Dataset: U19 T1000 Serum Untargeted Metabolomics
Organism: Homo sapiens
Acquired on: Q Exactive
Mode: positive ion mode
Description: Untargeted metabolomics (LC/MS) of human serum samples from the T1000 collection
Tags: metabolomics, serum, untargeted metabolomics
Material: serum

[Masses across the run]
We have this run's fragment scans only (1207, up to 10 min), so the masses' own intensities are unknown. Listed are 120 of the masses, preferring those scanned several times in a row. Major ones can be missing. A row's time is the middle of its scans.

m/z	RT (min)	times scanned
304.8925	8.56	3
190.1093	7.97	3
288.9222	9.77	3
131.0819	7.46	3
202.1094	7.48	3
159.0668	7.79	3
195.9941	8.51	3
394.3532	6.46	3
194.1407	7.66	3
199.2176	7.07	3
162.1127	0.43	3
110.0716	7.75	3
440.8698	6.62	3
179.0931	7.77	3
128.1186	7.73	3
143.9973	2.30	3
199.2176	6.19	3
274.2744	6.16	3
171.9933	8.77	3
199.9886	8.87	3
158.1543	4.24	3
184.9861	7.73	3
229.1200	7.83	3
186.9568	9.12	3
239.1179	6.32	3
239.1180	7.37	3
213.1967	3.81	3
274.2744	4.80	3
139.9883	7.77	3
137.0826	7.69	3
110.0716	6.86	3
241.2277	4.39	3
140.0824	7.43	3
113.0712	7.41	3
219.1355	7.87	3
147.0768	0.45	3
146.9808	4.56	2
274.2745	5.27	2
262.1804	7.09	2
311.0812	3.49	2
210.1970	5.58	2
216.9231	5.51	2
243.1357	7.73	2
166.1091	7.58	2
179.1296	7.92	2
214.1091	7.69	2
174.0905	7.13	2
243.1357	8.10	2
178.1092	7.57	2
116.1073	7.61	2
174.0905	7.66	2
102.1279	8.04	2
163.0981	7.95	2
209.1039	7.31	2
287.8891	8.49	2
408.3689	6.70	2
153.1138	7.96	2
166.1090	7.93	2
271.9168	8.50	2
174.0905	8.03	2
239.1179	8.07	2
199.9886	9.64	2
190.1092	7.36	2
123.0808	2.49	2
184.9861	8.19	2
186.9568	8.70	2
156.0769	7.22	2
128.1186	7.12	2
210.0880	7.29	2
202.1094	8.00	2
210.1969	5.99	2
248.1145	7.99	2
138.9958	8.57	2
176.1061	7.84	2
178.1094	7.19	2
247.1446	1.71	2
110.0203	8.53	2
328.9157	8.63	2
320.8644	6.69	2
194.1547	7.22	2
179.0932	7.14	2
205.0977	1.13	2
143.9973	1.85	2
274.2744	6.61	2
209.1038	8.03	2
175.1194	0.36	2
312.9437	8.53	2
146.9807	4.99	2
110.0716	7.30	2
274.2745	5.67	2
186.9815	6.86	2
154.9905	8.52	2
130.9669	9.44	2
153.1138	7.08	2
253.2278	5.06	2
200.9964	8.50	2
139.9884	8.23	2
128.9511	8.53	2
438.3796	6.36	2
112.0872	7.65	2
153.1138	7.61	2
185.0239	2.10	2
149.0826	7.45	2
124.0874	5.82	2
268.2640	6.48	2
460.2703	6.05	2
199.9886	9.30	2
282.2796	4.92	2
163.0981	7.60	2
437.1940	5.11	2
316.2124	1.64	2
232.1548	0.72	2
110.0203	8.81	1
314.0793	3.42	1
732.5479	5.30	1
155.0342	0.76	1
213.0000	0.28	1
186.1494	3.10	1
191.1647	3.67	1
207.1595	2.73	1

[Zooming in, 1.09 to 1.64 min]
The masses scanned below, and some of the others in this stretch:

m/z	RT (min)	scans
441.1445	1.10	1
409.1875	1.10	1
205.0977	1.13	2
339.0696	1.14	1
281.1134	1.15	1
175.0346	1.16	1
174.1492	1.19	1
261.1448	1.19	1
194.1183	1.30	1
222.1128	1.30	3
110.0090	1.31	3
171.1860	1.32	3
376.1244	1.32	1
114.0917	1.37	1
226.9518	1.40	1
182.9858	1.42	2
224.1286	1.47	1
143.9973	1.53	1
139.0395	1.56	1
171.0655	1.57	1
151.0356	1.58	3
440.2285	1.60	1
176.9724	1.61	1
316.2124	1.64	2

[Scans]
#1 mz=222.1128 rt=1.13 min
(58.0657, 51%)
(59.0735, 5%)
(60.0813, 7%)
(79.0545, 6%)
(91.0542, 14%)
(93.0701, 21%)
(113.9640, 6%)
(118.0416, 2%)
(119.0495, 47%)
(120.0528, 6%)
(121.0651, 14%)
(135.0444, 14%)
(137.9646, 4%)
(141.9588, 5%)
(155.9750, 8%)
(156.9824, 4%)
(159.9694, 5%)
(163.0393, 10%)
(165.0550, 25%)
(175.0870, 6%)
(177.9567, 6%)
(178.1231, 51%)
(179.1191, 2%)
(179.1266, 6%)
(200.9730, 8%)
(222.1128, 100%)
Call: The ion is C12H16NO3+.
Annotated peaks: 58.0657 C3H8N+ | 60.0813 C3H10N+ | 79.0545 C6H7+ | 91.0542 C7H7+ | 93.0701 C7H9+ | 119.0495 C8H7O+ | 121.0651 C8H9O+ | 135.0444 C8H7O2+ (loss of C4H9NO) | 163.0393 C9H7O3+ (loss of C3H9N) | 165.0550 C9H9O3+ (loss of C3H7N) | 178.1231 C11H16NO+ (loss of CO2) | 222.1128 precursor

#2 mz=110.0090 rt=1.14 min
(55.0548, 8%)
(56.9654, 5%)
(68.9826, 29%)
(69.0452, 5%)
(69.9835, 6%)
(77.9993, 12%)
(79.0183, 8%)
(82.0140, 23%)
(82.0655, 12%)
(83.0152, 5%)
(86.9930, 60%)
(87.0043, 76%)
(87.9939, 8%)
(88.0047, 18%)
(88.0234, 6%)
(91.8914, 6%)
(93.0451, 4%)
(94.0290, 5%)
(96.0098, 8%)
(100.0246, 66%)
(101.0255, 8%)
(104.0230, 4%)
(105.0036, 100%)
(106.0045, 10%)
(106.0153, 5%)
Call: Likely magnesium adduct ion: MgC3H4NO2+.

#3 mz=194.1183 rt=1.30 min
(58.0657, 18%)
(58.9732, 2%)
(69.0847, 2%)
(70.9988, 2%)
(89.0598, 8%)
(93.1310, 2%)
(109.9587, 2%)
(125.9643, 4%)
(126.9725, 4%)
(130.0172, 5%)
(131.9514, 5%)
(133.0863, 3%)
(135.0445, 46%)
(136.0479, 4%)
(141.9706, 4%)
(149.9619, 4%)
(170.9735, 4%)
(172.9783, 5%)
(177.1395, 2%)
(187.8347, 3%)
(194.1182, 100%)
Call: Tentative composition C11H16NO2+.
Annotated peaks: 58.0657 C3H8N+ | 135.0445 C8H7O2+ (loss of C3H9N) | 194.1182 precursor
Structure candidates for C11H16NO2 [M]+, most likely first: (3-carboxyphenyl)methyl-trimethylazanium, C[N+](C)(C)Cc1cccc(C(=O)O)c1, p=0.40 | (4-carboxyphenyl)methyl-trimethylazanium, C[N+](C)(C)Cc1ccc(C(=O)O)cc1, p=0.05 | not listed, p=0.55

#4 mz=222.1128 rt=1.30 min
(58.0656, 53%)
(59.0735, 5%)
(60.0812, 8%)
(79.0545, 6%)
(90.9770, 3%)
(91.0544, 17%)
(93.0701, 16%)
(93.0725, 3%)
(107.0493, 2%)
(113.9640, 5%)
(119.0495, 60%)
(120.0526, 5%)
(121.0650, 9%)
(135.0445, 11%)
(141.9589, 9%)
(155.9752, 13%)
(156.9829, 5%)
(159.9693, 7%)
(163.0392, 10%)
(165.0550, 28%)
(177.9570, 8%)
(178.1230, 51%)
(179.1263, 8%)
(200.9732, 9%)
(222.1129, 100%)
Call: The ion is C12H16NO3+.
Annotated peaks: 58.0656 C3H8N+ | 60.0812 C3H10N+ | 79.0545 C6H7+ | 91.0544 C7H7+ | 93.0701 C7H9+ | 107.0493 C7H7O+ | 119.0495 C8H7O+ | 121.0650 C8H9O+ | 135.0445 C8H7O2+ (loss of C4H9NO) | 163.0392 C9H7O3+ (loss of C3H9N) | 165.0550 C9H9O3+ (loss of C3H7N) | 178.1230 C11H16NO+ (loss of CO2) | 222.1129 precursor

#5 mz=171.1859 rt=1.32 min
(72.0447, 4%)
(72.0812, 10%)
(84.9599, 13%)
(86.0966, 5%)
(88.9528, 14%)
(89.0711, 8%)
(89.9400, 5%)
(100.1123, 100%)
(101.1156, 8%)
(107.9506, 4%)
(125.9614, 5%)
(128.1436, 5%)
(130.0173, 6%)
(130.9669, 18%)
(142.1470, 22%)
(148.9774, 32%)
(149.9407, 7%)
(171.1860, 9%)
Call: Likely formula C10H22N2 ([M+H]+, ion C10H23N2+).
Annotated peaks: 72.0812 C4H10N+ (loss of C6H13N) | 86.0966 C5H12N+ (loss of C5H11N) | 100.1123 C6H14N+ (loss of C4H9N) | 128.1436 C8H18N+ (loss of C2H5N) | 171.1860 precursor
Structure candidates for C10H22N2 [M+H]+, most likely first: N,N,N',N'-tetraethylethene-1,2-diamine, CCN(C=CN(CC)CC)CC, p=0.17 | not listed, p=0.83

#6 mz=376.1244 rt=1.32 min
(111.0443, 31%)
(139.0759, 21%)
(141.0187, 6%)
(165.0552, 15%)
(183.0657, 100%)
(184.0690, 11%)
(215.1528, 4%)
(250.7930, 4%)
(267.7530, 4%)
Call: The ion is C15H22NO10+.
Annotated peaks: 111.0443 C6H7O2+ | 139.0759 C8H11O2+ | 141.0187 C6H5O4+ | 165.0552 C9H9O3+ | 183.0657 C9H11O4+

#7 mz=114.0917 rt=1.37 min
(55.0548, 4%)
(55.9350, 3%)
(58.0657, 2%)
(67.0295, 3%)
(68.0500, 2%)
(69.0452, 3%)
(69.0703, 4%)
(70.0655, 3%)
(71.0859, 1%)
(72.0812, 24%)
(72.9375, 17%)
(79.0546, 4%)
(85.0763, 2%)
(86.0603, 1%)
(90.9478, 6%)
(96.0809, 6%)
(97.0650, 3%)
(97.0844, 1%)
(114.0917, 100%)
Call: Likely formula C6H11NO ([M+H]+, ion C6H12NO+).
Annotated peaks: 55.0548 C4H7+ (loss of C2H5NO) | 58.0657 C3H8N+ (loss of C3H4O) | 68.0500 C4H6N+ (loss of C2H6O) | 69.0703 C5H9+ (loss of CH3NO) | 70.0655 C4H8N+ (loss of C2H4O) | 71.0859 C5H11+ (loss of HNCO) | 72.0812 C4H10N+ (loss of C2H2O) | 79.0546 C6H7+ (loss of H2O + NH3) | 86.0603 C4H8NO+ (loss of C2H4) | 96.0809 C6H10N+ (loss of H2O) | 97.0650 C6H9O+ (loss of NH3) | 114.0917 precursor
Structure candidates for C6H11NO [M+H]+, most likely first: 3-iminohexan-2-one, CCCC(=N)C(C)=O, p=0.08 | 2-Acetylpyrrolidine, CC(=O)C1CCCN1, p=0.05 | 5-iminohexan-2-one, CC(=N)CCC(C)=O, p=0.03 | not listed, p=0.84

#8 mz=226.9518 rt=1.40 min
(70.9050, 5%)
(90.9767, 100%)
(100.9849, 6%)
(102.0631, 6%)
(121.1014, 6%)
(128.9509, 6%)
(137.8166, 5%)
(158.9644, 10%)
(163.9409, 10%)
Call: Likely salt cluster ion.

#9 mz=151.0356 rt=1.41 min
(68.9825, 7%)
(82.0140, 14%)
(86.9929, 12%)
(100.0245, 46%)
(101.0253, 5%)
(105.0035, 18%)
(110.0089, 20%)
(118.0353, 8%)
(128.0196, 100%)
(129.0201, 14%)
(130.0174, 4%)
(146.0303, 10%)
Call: Likely magnesium adduct ion: MgC5H7N2O2+.

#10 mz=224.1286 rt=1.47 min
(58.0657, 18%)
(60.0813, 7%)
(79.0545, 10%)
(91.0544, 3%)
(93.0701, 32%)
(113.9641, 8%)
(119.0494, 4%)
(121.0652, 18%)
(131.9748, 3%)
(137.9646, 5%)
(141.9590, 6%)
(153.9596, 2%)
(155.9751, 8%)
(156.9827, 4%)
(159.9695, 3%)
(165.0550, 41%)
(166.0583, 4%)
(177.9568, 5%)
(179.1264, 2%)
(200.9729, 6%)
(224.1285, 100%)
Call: The ion is C12H18NO3+.
Annotated peaks: 58.0657 C3H8N+ | 60.0813 C3H10N+ | 79.0545 C6H7+ | 91.0544 C7H7+ | 93.0701 C7H9+ | 119.0494 C8H7O+ | 121.0652 C8H9O+ | 165.0550 C9H9O3+ (loss of C3H9N) | 224.1285 precursor

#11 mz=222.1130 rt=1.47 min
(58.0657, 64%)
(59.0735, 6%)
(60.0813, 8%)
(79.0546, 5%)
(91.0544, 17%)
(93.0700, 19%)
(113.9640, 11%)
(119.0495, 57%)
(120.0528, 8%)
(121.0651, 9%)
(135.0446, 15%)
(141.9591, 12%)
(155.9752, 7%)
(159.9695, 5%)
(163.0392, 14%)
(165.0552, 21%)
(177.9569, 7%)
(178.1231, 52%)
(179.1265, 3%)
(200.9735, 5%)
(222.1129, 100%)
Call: The ion is C12H16NO3+.
Annotated peaks: 58.0657 C3H8N+ | 60.0813 C3H10N+ | 79.0546 C6H7+ | 91.0544 C7H7+ | 93.0700 C7H9+ | 119.0495 C8H7O+ | 121.0651 C8H9O+ | 135.0446 C8H7O2+ (loss of C4H9NO) | 163.0392 C9H7O3+ (loss of C3H9N) | 165.0552 C9H9O3+ (loss of C3H7N) | 178.1231 C11H16NO+ (loss of CO2) | 222.1129 precursor

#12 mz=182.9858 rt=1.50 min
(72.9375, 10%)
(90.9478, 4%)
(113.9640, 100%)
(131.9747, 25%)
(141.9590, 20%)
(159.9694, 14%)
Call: Likely inorganic or metal-containing ion.

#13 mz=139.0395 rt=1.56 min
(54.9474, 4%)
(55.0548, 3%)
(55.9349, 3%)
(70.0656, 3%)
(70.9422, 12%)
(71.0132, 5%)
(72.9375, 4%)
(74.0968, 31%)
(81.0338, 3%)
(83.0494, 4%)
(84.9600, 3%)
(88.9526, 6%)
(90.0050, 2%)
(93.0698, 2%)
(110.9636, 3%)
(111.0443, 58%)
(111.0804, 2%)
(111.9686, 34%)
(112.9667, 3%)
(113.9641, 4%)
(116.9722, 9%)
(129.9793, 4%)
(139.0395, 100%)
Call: Likely formula C7H6O3 ([M+H]+, ion C7H7O3+).

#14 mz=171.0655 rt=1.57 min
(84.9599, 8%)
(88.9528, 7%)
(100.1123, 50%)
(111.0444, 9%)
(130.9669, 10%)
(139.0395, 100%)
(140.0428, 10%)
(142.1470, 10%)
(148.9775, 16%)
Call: Likely formula C8H10O4 ([M+H]+, ion C8H11O4+).
Annotated peaks: 111.0444 C6H7O2+ (loss of C2H4O2) | 139.0395 C7H7O3+ (loss of CH4O)

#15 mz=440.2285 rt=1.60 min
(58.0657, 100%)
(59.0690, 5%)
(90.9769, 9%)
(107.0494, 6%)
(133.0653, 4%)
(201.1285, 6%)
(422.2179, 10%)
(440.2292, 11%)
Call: [M+H]+ of C22H33NO8; a weak lead is CN(C)CC(c1ccc(OC2OC(C(=O)O)C(O)C(O)C2O)cc1)C1(O)CCCCC1 or something close to it. Likely class: Organooxygen compounds. A better scan would help confirm this.
Annotated peaks: 58.0657 C3H8N+ | 107.0494 C7H7O+ | 133.0653 C9H9O+ | 201.1285 C14H17O+ | 422.2179 C22H32NO7+ (loss of H2O) | 440.2292 precursor

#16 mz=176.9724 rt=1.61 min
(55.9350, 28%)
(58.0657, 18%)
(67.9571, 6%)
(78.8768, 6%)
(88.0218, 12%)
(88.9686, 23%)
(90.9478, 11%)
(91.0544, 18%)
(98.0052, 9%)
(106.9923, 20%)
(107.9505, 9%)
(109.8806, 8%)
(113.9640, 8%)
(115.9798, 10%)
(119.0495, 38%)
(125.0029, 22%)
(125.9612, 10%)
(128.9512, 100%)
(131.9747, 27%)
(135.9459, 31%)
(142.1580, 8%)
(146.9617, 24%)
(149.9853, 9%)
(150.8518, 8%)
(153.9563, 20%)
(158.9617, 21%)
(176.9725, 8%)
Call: Likely inorganic or metal-containing ion.

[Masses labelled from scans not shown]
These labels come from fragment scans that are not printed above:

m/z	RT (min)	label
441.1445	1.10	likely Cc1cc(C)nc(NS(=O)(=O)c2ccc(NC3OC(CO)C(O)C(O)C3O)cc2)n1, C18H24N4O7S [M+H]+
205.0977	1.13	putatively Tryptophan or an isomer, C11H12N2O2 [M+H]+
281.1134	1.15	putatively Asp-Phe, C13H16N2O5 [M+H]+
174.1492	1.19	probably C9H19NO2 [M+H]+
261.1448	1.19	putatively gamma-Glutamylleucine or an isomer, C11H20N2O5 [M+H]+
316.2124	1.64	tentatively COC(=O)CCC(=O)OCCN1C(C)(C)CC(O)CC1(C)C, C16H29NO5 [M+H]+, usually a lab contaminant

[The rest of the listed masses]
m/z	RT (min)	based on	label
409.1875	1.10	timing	probably [2M+H]+ of the molecule that gives 205.0977 (putatively Tryptophan or an isomer)
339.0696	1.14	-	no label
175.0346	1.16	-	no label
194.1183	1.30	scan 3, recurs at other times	tentatively C11H16NO2+ (perhaps background, or a peak's tail)
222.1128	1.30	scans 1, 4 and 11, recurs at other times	C12H16NO3+ (perhaps background, or a peak's tail)
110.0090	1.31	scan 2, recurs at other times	probably a magnesium adduct ion (perhaps background, or a peak's tail)
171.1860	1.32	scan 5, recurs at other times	probably C10H22N2 [M+H]+ (perhaps background, or a peak's tail)
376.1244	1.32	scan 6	C15H22NO10+
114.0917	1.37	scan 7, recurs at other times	probably C6H11NO [M+H]+ (perhaps background, or a peak's tail)
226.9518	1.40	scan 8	probably a salt cluster ion
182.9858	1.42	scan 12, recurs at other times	probably an inorganic or metal-containing ion (perhaps background, or a peak's tail)
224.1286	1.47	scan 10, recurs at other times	C12H18NO3+ (perhaps background, or a peak's tail)
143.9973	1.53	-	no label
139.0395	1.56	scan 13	probably C7H6O3 [M+H]+
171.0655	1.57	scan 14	probably C8H10O4 [M+H]+
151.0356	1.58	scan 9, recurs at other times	probably a magnesium adduct ion (perhaps background, or a peak's tail)
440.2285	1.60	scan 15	tentatively CN(C)CC(c1ccc(OC2OC(C(=O)O)C(O)C(O)C2O)cc1)C1(O)CCCCC1 or an isomer, C22H33NO8 [M+H]+
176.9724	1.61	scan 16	probably an inorganic or metal-containing ion

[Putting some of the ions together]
- At 1.13 min, 2 masses probably come from one molecule, putatively Tryptophan or an isomer (C11H12N2O2): 205.0977 [M+H]+ and 409.1875 [2M+H]+.